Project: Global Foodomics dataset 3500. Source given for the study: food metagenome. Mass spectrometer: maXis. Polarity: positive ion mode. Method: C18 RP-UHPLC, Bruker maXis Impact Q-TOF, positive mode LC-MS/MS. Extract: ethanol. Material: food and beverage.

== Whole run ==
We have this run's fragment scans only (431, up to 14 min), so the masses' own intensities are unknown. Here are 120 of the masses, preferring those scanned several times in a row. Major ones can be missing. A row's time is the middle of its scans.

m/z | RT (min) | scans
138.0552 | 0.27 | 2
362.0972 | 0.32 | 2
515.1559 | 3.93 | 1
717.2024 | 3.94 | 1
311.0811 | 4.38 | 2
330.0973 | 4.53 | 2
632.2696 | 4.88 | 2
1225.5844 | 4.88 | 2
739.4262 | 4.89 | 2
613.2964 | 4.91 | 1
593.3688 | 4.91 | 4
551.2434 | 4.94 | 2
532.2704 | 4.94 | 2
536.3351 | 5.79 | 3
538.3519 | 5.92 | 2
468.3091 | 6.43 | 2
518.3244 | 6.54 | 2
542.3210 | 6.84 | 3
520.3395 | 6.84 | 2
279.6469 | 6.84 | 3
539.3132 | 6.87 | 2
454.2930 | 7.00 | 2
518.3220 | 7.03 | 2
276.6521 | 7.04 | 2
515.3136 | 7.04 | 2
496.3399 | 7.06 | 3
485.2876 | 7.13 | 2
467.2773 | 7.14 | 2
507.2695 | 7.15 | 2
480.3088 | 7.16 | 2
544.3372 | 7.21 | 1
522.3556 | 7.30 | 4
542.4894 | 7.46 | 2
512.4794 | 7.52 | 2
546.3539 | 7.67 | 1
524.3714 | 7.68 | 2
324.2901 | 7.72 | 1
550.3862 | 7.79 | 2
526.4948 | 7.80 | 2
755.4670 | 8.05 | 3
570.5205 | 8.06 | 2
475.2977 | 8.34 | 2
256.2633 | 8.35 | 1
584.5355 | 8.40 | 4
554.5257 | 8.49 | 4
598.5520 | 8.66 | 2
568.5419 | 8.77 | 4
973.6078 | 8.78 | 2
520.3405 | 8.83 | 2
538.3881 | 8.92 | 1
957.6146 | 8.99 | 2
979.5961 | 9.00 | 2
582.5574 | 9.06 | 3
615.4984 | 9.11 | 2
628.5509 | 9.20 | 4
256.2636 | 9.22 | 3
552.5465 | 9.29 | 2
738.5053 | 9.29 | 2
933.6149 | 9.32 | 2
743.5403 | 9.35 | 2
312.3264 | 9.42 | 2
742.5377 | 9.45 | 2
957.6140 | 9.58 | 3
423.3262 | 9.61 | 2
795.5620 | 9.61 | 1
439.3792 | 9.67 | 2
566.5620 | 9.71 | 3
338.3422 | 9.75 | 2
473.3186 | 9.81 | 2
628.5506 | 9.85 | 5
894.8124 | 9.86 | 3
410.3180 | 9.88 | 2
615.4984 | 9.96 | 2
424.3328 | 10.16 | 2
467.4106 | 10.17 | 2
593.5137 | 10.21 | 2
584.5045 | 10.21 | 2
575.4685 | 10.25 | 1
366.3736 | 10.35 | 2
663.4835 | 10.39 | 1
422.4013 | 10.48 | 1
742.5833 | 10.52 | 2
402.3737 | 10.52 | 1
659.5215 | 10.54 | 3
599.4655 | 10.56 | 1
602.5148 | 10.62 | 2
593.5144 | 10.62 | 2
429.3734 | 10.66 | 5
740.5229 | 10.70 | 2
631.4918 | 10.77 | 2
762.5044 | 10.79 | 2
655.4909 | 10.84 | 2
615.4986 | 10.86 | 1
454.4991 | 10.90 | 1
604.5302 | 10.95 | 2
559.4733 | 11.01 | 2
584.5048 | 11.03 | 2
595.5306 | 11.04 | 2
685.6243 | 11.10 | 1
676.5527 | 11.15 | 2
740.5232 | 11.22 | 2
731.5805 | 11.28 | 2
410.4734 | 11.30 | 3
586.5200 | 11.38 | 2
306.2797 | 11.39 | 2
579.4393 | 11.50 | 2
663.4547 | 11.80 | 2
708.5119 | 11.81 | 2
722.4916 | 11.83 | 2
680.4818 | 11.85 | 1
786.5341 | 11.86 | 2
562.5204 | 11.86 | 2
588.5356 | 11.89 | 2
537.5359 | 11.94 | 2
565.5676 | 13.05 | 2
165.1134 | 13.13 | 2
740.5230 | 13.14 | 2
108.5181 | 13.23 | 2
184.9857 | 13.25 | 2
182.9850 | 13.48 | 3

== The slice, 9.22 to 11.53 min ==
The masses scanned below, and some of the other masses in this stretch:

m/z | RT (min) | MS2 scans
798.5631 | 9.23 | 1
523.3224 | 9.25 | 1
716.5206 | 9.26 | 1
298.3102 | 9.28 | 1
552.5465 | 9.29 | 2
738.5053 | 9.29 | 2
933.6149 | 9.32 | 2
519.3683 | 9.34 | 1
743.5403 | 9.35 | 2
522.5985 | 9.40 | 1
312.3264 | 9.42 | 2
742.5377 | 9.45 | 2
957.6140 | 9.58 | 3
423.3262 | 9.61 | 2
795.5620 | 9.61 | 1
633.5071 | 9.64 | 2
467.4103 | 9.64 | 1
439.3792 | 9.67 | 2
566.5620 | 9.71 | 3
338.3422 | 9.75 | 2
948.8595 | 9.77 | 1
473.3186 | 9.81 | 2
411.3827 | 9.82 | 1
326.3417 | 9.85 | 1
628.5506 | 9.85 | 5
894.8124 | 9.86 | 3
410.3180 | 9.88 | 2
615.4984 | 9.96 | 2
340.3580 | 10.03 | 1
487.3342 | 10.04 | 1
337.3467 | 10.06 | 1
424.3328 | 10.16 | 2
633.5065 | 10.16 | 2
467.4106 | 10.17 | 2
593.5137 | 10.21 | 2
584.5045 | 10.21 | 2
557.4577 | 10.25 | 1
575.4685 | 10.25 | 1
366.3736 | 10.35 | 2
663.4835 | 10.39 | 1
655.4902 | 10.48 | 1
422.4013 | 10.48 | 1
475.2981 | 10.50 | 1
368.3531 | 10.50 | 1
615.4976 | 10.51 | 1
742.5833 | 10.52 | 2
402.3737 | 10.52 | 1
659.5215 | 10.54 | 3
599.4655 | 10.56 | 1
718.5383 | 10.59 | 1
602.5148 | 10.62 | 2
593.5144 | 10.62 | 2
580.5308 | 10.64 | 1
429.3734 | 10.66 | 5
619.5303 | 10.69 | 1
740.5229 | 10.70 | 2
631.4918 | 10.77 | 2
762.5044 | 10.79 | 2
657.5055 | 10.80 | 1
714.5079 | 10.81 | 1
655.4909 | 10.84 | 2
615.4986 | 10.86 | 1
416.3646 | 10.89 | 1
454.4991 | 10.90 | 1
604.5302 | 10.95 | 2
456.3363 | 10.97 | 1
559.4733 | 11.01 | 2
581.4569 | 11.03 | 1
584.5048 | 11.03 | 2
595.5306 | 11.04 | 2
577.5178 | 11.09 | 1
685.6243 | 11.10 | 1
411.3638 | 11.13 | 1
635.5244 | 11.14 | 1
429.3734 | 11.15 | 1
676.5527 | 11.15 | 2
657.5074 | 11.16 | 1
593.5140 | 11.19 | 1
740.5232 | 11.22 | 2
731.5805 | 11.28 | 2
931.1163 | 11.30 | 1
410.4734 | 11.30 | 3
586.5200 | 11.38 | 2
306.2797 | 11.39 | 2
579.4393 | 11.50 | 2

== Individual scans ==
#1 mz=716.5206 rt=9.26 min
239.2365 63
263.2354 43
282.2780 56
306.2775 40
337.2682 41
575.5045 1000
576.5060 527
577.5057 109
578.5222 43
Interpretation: Fragments are those of a phosphatidylethanolamine. Mass fits PE 34:2, C39H74NO8P, as [M+H]+. Sum composition; the individual chains are not resolved.
Annotated peaks: 575.5045 C37H67O4+ loss of C2H8NO4P | 239.2365 C16H31O+

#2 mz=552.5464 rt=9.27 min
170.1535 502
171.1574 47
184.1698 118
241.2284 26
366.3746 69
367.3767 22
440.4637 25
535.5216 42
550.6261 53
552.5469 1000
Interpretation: Likely formula C34H69N3O2 ([M+H]+, ion C34H70N3O2+). Class: Fatty Acyls.
Possible structures for C34H69N3O2 [M+H]+ (probability): CCCCCCCCCCCCCCCCCCCC(=O)NCCCCNCCCNC(=O)CCCCCC (in silico) (0.12) | other (0.88)
Annotated peaks: 552.5469 precursor | 535.5216 C34H67N2O2+ loss of NH3 | 366.3746 C24H48NO+ loss of C10H22N2O | 241.2284 C14H29N2O+ | 184.1698 C11H22NO+ | 170.1535 C10H20NO+

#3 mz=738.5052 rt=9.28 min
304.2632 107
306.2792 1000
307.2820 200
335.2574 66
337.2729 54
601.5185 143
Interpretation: Comes out with scan 1, and together they fit one molecule, C39H74NO8P, as [M+H]+ there and [M+Na]+ here. [M+Na]+ of PE 34:2, C39H74NO8P. This ion alone may not settle the call.
Annotated peaks: 601.5185 C37H70NaO4+ loss of C2H4NO4P

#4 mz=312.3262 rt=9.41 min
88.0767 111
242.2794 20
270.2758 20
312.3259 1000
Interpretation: The ion is C20H42NO+.
Possible structures for C20H41NO [M+H]+ (probability): 4-hexadecylmorpholine, CCCCCCCCCCCCCCCCN1CCOCC1 (0.07) | N-hexadecylbutanamide, CCCCCCCCCCCCCCCCNC(=O)CCC (0.06) | N-hexadecyl-2-methylpropanamide, CCCCCCCCCCCCCCCCNC(=O)C(C)C (0.03) | Icosanamide, CCCCCCCCCCCCCCCCCCCC(N)=O (0.03) | other (0.81)
Annotated peaks: 312.3259 precursor | 88.0767 C4H10NO+

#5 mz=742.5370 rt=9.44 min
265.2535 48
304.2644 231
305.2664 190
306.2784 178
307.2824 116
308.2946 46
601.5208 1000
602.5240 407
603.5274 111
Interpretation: Level 3: PE 36:3 | C41H76NO8P | [M+H]+.
Annotated peaks: 601.5208 C39H69O4+ loss of C2H8NO4P | 308.2946 C20H38NO+ | 306.2784 C20H36NO+ | 304.2644 C20H34NO+ | 265.2535 C18H33O+

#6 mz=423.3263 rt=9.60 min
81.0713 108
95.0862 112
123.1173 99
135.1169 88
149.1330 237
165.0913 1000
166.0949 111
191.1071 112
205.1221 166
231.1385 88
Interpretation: The ion is C29H43O2+. Class: Prenol lipids.
Annotated peaks: 231.1385 C15H19O2+ loss of C14H24 | 205.1221 C13H17O2+ | 191.1071 C12H15O2+ | 165.0913 C10H13O2+ | 149.1330 C11H17+ | 135.1169 C10H15+ | 123.1173 C9H15+ | 95.0862 C7H11+

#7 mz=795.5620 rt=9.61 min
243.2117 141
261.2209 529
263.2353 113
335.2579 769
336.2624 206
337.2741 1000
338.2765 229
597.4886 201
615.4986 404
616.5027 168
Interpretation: Precursor loses C6H12O6 to 615.4986.

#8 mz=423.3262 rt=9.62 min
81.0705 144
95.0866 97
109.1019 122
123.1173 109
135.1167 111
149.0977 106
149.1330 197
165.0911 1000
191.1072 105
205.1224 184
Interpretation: Ion formula probably C29H43O2+. Class: Prenol lipids.
Possible structures (probability): Vatiquinone, CC(C)=CCCC(C)=CCCC(C)=CCCC(C)(O)CCC1=C(C)C(=O)C(C)=C(C)C1=O as [M+H-H2O]+ (0.07) | CC(C=CC1C(C)CCCC1(C)C)=CC=CC1(C)CCc2c(C)c(O)c(C)c(C)c2O1 as [M+H]+ (0.06) | CC(C)=CCCC(C)=CCCC(C)=CC=CC1(C)CCc2c(C)c(O)c(C)c(C)c2O1 as [M+H]+ (in silico) (0.04) | other (0.83)
Annotated peaks: 205.1224 C13H17O2+ | 191.1072 C12H15O2+ | 165.0911 C10H13O2+ | 149.1330 C11H17+ | 135.1167 C10H15+ | 123.1173 C9H15+ | 109.1019 C8H13+ | 95.0866 C7H11+ | 81.0705 C6H9+

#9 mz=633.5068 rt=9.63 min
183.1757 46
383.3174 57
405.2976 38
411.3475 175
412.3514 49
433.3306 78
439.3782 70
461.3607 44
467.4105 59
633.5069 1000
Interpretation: Likely formula C37H70O6 ([M+Na]+, ion C37H70NaO6+). Class: Glycerolipids.
Annotated peaks: 633.5069 precursor | 461.3607 C27H50NaO4+ loss of C10H20O2 | 433.3306 C25H46NaO4+ | 405.2976 C23H42NaO4+ | 383.3174 C23H43O4+ | 183.1757 C12H23O+

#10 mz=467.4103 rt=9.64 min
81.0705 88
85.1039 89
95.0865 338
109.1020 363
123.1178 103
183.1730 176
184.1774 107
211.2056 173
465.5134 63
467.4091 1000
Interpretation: By mass alone: 123.1178 C9H15+, 109.1020 C8H13+, 95.0865 C7H11+, 81.0705 C6H9+.

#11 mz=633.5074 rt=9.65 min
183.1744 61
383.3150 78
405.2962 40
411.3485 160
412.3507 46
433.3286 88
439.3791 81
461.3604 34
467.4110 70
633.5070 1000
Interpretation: Likely formula C37H70O6 ([M+Na]+, ion C37H70NaO6+). Class: Glycerolipids.
Annotated peaks: 633.5070 precursor | 461.3604 C27H50NaO4+ loss of C10H20O2 | 433.3286 C25H46NaO4+ | 411.3485 C25H47O4+ | 183.1744 C12H23O+

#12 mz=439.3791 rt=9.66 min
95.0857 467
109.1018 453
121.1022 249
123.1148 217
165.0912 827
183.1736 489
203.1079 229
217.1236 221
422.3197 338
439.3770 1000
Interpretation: By mass alone: 121.1022 C9H13+, 109.1018 C8H13+, 95.0857 C7H11+.

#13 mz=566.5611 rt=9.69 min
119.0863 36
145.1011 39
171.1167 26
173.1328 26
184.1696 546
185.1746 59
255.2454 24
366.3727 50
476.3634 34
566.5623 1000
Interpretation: Likely formula C35H71N3O2 ([M+H]+, ion C35H72N3O2+). Class: Fatty Acyls. A better scan would help confirm this.
Possible structures for C35H71N3O2 [M+H]+ (probability): CCCCCCCCCCCCCCCCCCCC(=O)NCCCCNCCCNC(=O)CCCCCCC (in silico) (0.11) | other (0.89)
Annotated peaks: 566.5623 precursor | 366.3727 C24H48NO+ | 184.1696 C11H22NO+ | 173.1328 C13H17+ | 171.1167 C13H15+ | 145.1011 C11H13+ | 119.0863 C9H11+

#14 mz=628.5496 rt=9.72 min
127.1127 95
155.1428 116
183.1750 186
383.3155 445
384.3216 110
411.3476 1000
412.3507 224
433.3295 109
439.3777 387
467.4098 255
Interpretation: Level 3: TG 34:0 | C37H70O6 | [M+NH4]+.
Annotated peaks: 467.4098 C29H55O4+ loss of C8H19NO2 | 439.3777 C27H51O4+ loss of C10H23NO2 | 411.3476 C25H47O4+ | 383.3155 C23H43O4+ | 183.1750 C12H23O+ | 155.1428 C10H19O+ | 127.1127 C8H15O+

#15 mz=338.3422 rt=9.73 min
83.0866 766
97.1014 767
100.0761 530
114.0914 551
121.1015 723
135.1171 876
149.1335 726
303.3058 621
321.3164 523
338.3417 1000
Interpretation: The ion is C22H44NO+. Class: Fatty Acyls.
Annotated peaks: 338.3417 precursor | 321.3164 C22H41O+ loss of NH3 | 303.3058 C22H39+ loss of H2O + NH3 | 149.1335 C11H17+ | 135.1171 C10H15+ | 121.1015 C9H13+ | 114.0914 C6H12NO+ | 100.0761 C5H10NO+ | 97.1014 C7H13+ | 83.0866 C6H11+

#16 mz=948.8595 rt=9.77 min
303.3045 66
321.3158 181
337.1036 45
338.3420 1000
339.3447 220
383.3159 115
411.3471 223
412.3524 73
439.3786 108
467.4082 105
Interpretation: Probably HexCer 53:1;O2, C59H115NO8, as [M+H-H2O]+.
Annotated peaks: 467.4082 C29H55O4+ | 439.3786 C27H51O4+ | 411.3471 C25H47O4+ | 383.3159 C23H43O4+ | 338.3420 C22H44NO+ | 321.3158 C22H41O+ | 303.3045 C22H39+

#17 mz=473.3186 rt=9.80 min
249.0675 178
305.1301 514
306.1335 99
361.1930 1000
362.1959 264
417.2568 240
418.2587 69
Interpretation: Likely formula C29H45O3P ([M+H]+, ion C29H46O3P+). Class: Benzene and substituted derivatives.
Possible structures for C29H45O3P [M+H]+ (probability): CC(C)(C)c1ccc(OP(C)(=O)Oc2ccc(C(C)(C)C)cc2C(C)(C)C)c(C(C)(C)C)c1 (0.25) | bis(2,4-ditert-butylphenyl) methyl phosphite, COP(Oc1ccc(C(C)(C)C)cc1C(C)(C)C)Oc1ccc(C(C)(C)C)cc1C(C)(C)C (0.14) | Cc1cc(C(C)(C)C)c(OP(O)Oc2ccc(C(C)(C)C)cc2C(C)(C)C)c(C(C)(C)C)c1 (0.11) | other (0.50)
Annotated peaks: 417.2568 C25H38O3P+ loss of C4H8 | 361.1930 C21H30O3P+ loss of C8H16 | 305.1301 C17H22O3P+ loss of C12H24 | 249.0675 C13H14O3P+

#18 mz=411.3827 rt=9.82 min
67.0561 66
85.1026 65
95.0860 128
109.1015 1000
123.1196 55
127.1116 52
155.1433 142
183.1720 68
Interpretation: Ion formula probably C26H51O3+. Class: Fatty Acyls.
Annotated peaks: 155.1433 C10H19O+ | 127.1116 C8H15O+ | 109.1015 C8H13+ | 95.0860 C7H11+

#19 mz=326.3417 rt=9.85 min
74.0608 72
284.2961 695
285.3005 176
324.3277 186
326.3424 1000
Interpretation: Likely formula C21H43NO ([M+H]+, ion C21H44NO+).
Annotated peaks: 326.3424 precursor | 284.2961 C18H38NO+ loss of C3H6 | 74.0608 C3H8NO+

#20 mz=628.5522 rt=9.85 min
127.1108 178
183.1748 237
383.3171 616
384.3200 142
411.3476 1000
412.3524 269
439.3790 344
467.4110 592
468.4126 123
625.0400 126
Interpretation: Level 3: TG 34:0 | C37H70O6 | [M+NH4]+.
Annotated peaks: 467.4110 C29H55O4+ loss of C8H19NO2 | 439.3790 C27H51O4+ loss of C10H23NO2 | 411.3476 C25H47O4+ | 383.3171 C23H43O4+ | 183.1748 C12H23O+

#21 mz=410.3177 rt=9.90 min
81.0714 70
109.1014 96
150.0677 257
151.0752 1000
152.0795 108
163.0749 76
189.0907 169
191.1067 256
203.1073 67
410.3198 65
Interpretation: By mass alone: 109.1014 C8H13+.

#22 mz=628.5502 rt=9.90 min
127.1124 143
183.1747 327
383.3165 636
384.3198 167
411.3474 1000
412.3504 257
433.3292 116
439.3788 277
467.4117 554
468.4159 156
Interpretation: triacylglycerol; TG 34:0; C37H70O6; [M+NH4]+.
Annotated peaks: 467.4117 C29H55O4+ loss of C8H19NO2 | 439.3788 C27H51O4+ loss of C10H23NO2 | 411.3474 C25H47O4+ | 383.3165 C23H43O4+ | 183.1747 C12H23O+ | 127.1124 C8H15O+

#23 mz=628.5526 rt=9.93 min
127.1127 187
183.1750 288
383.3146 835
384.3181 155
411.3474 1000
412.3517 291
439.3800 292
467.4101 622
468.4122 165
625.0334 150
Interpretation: Lipid: TG 34:0 (C37H70O6, [M+NH4]+).
Annotated peaks: 467.4101 C29H55O4+ loss of C8H19NO2 | 439.3800 C27H51O4+ loss of C10H23NO2 | 411.3474 C25H47O4+ | 383.3146 C23H43O4+ | 183.1750 C12H23O+ | 127.1127 C8H15O+

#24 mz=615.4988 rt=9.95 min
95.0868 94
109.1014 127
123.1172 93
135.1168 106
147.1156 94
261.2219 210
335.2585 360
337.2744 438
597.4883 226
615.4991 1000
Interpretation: Ion formula probably C39H67O5+.
Annotated peaks: 615.4991 precursor | 597.4883 C39H65O4+ loss of H2O | 337.2744 C21H37O3+ | 335.2585 C21H35O3+ | 261.2219 C18H29O+ | 135.1168 C10H15+ | 123.1172 C9H15+ | 109.1014 C8H13+

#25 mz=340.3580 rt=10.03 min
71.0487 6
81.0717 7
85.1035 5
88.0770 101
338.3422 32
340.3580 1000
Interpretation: The ion is C22H46NO+. A better scan would help confirm this.

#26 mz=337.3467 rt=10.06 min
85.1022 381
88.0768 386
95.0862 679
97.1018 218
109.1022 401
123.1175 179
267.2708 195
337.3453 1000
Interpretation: Ion formula probably C23H45O+. A better scan would help confirm this.
Annotated peaks: 337.3453 precursor | 123.1175 C9H15+ | 109.1022 C8H13+ | 97.1018 C7H13+ | 95.0862 C7H11+ | 85.1022 C6H13+

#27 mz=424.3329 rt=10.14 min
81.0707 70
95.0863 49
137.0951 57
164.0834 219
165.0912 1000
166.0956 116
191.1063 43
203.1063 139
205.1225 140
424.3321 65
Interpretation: Formula only (level 4): ion C29H44O2+; adduct uncertain.
Annotated peaks: 424.3321 precursor | 205.1225 C13H17O2+ | 203.1063 C13H15O2+ | 191.1063 C12H15O2+ | 165.0912 C10H13O2+ | 164.0834 C10H12O2+• | 95.0863 C7H11+ | 81.0707 C6H9+

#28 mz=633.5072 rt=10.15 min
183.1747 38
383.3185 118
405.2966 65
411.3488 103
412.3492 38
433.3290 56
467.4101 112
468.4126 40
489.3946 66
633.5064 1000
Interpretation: Likely formula C37H70O6 ([M+Na]+, ion C37H70NaO6+). Class: Glycerolipids.
Annotated peaks: 633.5064 precursor | 489.3946 C29H54NaO4+ loss of C8H16O2 | 433.3290 C25H46NaO4+ | 411.3488 C25H47O4+ | 405.2966 C23H42NaO4+ | 383.3185 C23H43O4+ | 183.1747 C12H23O+

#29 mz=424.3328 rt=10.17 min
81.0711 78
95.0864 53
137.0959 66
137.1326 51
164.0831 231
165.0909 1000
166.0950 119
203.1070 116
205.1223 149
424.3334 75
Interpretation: By mass alone: 137.1326 C10H17+, 95.0864 C7H11+. Formula candidates: C27H42N3O+ 0.30.

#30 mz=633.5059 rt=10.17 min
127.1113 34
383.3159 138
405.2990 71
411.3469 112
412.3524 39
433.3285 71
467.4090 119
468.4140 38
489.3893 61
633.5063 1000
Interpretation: Likely formula C37H70O6 ([M+Na]+, ion C37H70NaO6+). Class: Glycerolipids.
Annotated peaks: 633.5063 precursor | 433.3285 C25H46NaO4+ | 405.2990 C23H42NaO4+ | 127.1113 C8H15O+

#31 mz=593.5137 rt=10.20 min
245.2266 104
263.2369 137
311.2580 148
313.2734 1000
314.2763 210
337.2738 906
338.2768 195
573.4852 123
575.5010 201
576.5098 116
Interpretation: Ion formula probably C37H69O5+.
Annotated peaks: 576.5098 C37H68O4+• | 337.2738 C21H37O3+ | 313.2734 C19H37O3+ | 311.2580 C19H35O3+ | 263.2369 C18H31O+ | 245.2266 C18H29+

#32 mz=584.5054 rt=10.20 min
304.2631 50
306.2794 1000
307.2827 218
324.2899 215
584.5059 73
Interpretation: Likely formula C38H65NO3 ([M+H]+, ion C38H66NO3+). Class: Fatty Acyls.
Possible structures for C38H65NO3 [M+H]+ (probability): CCC=CCC=CCC=CCCCCCCCC(=O)NCCOC(=O)CCCCCCCC=CCC=CCCCCC (in silico) (0.11) | other (0.89)
Annotated peaks: 584.5059 precursor | 324.2899 C20H38NO2+ | 306.2794 C20H36NO+ | 304.2631 C20H34NO+

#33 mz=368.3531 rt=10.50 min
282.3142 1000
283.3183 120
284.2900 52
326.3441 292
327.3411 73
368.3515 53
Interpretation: The ion is C23H46NO2+. A better scan would help confirm this.

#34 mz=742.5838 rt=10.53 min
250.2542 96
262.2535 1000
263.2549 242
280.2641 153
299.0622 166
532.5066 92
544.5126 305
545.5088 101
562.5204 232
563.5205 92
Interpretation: Likely formula C42H79NO9 ([M+H]+, ion C42H80NO9+). Class: Sphingolipids.
Annotated peaks: 563.5205 C40H67O+ | 562.5204 C36H68NO3+ loss of C6H12O6 | 545.5088 C40H65+ | 544.5126 C36H66NO2+ loss of C6H14O7 | 280.2641 C18H34NO+ | 262.2535 C18H32N+ | 250.2542 C17H32N+

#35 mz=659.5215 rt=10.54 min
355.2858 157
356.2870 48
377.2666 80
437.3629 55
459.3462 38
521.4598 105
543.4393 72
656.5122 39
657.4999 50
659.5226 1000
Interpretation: Likely formula C39H72O6 ([M+Na]+, ion C39H72NaO6+). Class: Glycerolipids.
Annotated peaks: 659.5226 precursor | 543.4393 C33H60NaO4+ loss of C6H12O2 | 521.4598 C33H61O4+ loss of C6H11NaO2 | 459.3462 C27H48NaO4+ | 377.2666 C21H38NaO4+ | 355.2858 C21H39O4+

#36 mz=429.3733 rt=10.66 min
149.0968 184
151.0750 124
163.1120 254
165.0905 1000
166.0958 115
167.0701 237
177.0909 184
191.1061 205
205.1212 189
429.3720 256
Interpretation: The ion is C29H49O2+. Class: Prenol lipids.
Possible structures (probability): Cc1c(C)c2c(c(C)c1O)C=CC(C)(CCCC(C)CCCC(C)CCCC(C)C)O2 as [M+H]+ (0.12) | Tocopherylquinone, CC1=C(C)C(=O)C(CCC(C)(O)CCCC(C)CCCC(C)CCCC(C)C)=C(C)C1=O as [M+H-H2O]+ (0.09) | Cc1c(C)c2c(c(C)c1O)CCC(C)(CCCC(C)CCCC(C)CCCC(C)(C)O)O2 as [M+H-H2O]+ (0.04) | 13-hydroxy-alpha-tocopherol, Cc1c(C)c2c(c(C)c1O)CCC(C)(CCCC(C)CCCC(C)CCCC(C)CO)O2 as [M+H-H2O]+ (0.03) | other (0.72)
Annotated peaks: 429.3720 precursor | 191.1061 C12H15O2+ | 177.0909 C11H13O2+ | 165.0905 C10H13O2+ | 163.1120 C11H15O+ | 151.0750 C9H11O2+ | 149.0968 C10H13O+

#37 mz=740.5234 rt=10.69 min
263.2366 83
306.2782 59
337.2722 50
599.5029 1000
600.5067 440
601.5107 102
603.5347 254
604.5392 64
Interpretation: phosphatidylethanolamine; PE 36:4; C41H74NO8P; [M+H]+.
Annotated peaks: 603.5347 C39H71O4+ loss of C2H4NO4P | 599.5029 C39H67O4+ loss of C2H8NO4P | 263.2366 C18H31O+

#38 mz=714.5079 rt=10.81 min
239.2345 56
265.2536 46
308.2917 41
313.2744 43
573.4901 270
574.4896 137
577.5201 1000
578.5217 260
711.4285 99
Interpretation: Ion formula probably C39H73NO8P+.
Annotated peaks: 577.5201 C37H69O4+ loss of C2H4NO4P | 573.4901 C37H65O4+ loss of C2H8NO4P | 313.2744 C19H37O3+ | 265.2536 C18H33O+

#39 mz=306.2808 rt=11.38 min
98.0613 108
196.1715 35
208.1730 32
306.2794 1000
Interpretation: Ion formula probably C20H36NO+. Possibly formed in the source.
Annotated peaks: 306.2794 precursor | 98.0613 C5H8NO+

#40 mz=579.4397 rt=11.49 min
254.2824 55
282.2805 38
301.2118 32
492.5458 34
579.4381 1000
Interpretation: Ion formula probably C36H60NaO4+. A better scan would help confirm this.

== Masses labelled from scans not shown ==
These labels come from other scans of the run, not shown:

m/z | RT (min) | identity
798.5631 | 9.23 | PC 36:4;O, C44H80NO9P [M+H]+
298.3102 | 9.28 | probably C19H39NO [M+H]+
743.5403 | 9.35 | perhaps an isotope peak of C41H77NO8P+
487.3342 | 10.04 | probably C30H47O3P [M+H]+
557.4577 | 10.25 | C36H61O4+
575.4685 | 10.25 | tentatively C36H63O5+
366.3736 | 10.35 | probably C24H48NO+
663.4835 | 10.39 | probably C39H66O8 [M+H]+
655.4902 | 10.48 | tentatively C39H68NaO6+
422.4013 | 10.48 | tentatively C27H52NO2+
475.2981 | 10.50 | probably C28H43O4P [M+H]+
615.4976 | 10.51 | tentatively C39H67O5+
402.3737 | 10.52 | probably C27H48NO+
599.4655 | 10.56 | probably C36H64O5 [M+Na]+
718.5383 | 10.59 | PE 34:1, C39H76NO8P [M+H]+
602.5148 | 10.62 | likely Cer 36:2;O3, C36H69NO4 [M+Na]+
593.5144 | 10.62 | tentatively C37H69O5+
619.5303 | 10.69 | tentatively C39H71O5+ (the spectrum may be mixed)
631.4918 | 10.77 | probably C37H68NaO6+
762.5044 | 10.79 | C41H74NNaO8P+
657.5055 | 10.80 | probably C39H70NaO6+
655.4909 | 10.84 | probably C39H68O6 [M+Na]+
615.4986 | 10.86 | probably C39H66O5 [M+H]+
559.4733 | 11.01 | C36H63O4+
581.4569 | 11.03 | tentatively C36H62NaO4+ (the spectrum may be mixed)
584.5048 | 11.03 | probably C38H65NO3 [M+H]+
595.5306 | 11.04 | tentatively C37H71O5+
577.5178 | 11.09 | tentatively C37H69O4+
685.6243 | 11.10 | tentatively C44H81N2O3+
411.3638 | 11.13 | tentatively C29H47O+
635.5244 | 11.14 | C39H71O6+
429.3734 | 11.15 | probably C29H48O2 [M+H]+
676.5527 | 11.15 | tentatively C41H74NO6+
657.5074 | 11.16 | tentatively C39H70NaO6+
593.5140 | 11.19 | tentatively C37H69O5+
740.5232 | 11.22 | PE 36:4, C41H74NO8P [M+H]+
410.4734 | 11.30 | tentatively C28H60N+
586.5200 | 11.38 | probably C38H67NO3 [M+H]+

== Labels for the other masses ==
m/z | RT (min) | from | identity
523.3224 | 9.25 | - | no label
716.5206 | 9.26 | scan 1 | PE 34:2, C39H74NO8P [M+H]+
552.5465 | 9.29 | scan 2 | probably C34H69N3O2 [M+H]+
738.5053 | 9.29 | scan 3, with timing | probably [M+Na]+ of the molecule that gives 716.5206 (PE 34:2)
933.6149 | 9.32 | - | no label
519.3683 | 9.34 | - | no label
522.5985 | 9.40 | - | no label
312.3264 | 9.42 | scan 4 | C20H42NO+
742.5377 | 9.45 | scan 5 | PE 36:3, C41H76NO8P [M+H]+
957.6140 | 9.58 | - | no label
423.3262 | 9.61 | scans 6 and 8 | C29H43O2+
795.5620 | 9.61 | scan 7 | no label
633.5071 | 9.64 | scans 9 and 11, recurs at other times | probably C37H70O6 [M+Na]+ (perhaps background, or a peak's tail)
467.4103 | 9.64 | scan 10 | no label
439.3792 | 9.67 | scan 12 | no label
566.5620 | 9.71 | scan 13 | probably C35H71N3O2 [M+H]+
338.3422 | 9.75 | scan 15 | C22H44NO+
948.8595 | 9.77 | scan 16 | likely HexCer 53:1;O2, C59H115NO8 [M+H-H2O]+
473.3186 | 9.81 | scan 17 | probably C29H45O3P [M+H]+
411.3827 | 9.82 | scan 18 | tentatively C26H51O3+
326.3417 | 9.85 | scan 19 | probably C21H43NO [M+H]+
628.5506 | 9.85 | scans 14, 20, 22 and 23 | TG 34:0, C37H70O6 [M+NH4]+
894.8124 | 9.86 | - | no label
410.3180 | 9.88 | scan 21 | no label
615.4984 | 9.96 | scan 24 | tentatively C39H67O5+
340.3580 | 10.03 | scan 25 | probably C22H46NO+
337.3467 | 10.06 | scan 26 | tentatively C23H45O+
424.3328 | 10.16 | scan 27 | C29H44O2+
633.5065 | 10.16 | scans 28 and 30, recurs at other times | probably C37H70O6 [M+Na]+ (perhaps background, or a peak's tail)
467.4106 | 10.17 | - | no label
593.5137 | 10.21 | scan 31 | tentatively C37H69O5+
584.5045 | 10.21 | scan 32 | probably C38H65NO3 [M+H]+
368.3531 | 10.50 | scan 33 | probably C23H46NO2+
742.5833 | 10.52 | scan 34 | probably C42H79NO9 [M+H]+
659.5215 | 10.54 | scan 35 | probably C39H72O6 [M+Na]+
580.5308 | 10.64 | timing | probably [M+H]+ of the molecule that gives 602.5148 (likely Cer 36:2;O3)
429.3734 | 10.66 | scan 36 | C29H49O2+
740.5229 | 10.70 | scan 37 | PE 36:4, C41H74NO8P [M+H]+
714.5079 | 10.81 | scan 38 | tentatively C39H73NO8P+
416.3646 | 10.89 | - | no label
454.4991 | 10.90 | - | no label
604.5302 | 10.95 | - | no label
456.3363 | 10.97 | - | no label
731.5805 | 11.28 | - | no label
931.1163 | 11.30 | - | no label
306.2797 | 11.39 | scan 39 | tentatively C20H36NO+
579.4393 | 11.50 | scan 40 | tentatively C36H60NaO4+

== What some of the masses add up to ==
- At 9.26 min, 2 masses probably come from one molecule, PE 34:2 (C39H74NO8P): 716.5206 [M+H]+ and 738.5053 [M+Na]+.
- At 10.62 min, 2 masses probably come from one molecule, likely Cer 36:2;O3 (C36H69NO4): 602.5148 [M+Na]+ and 580.5308 [M+H]+.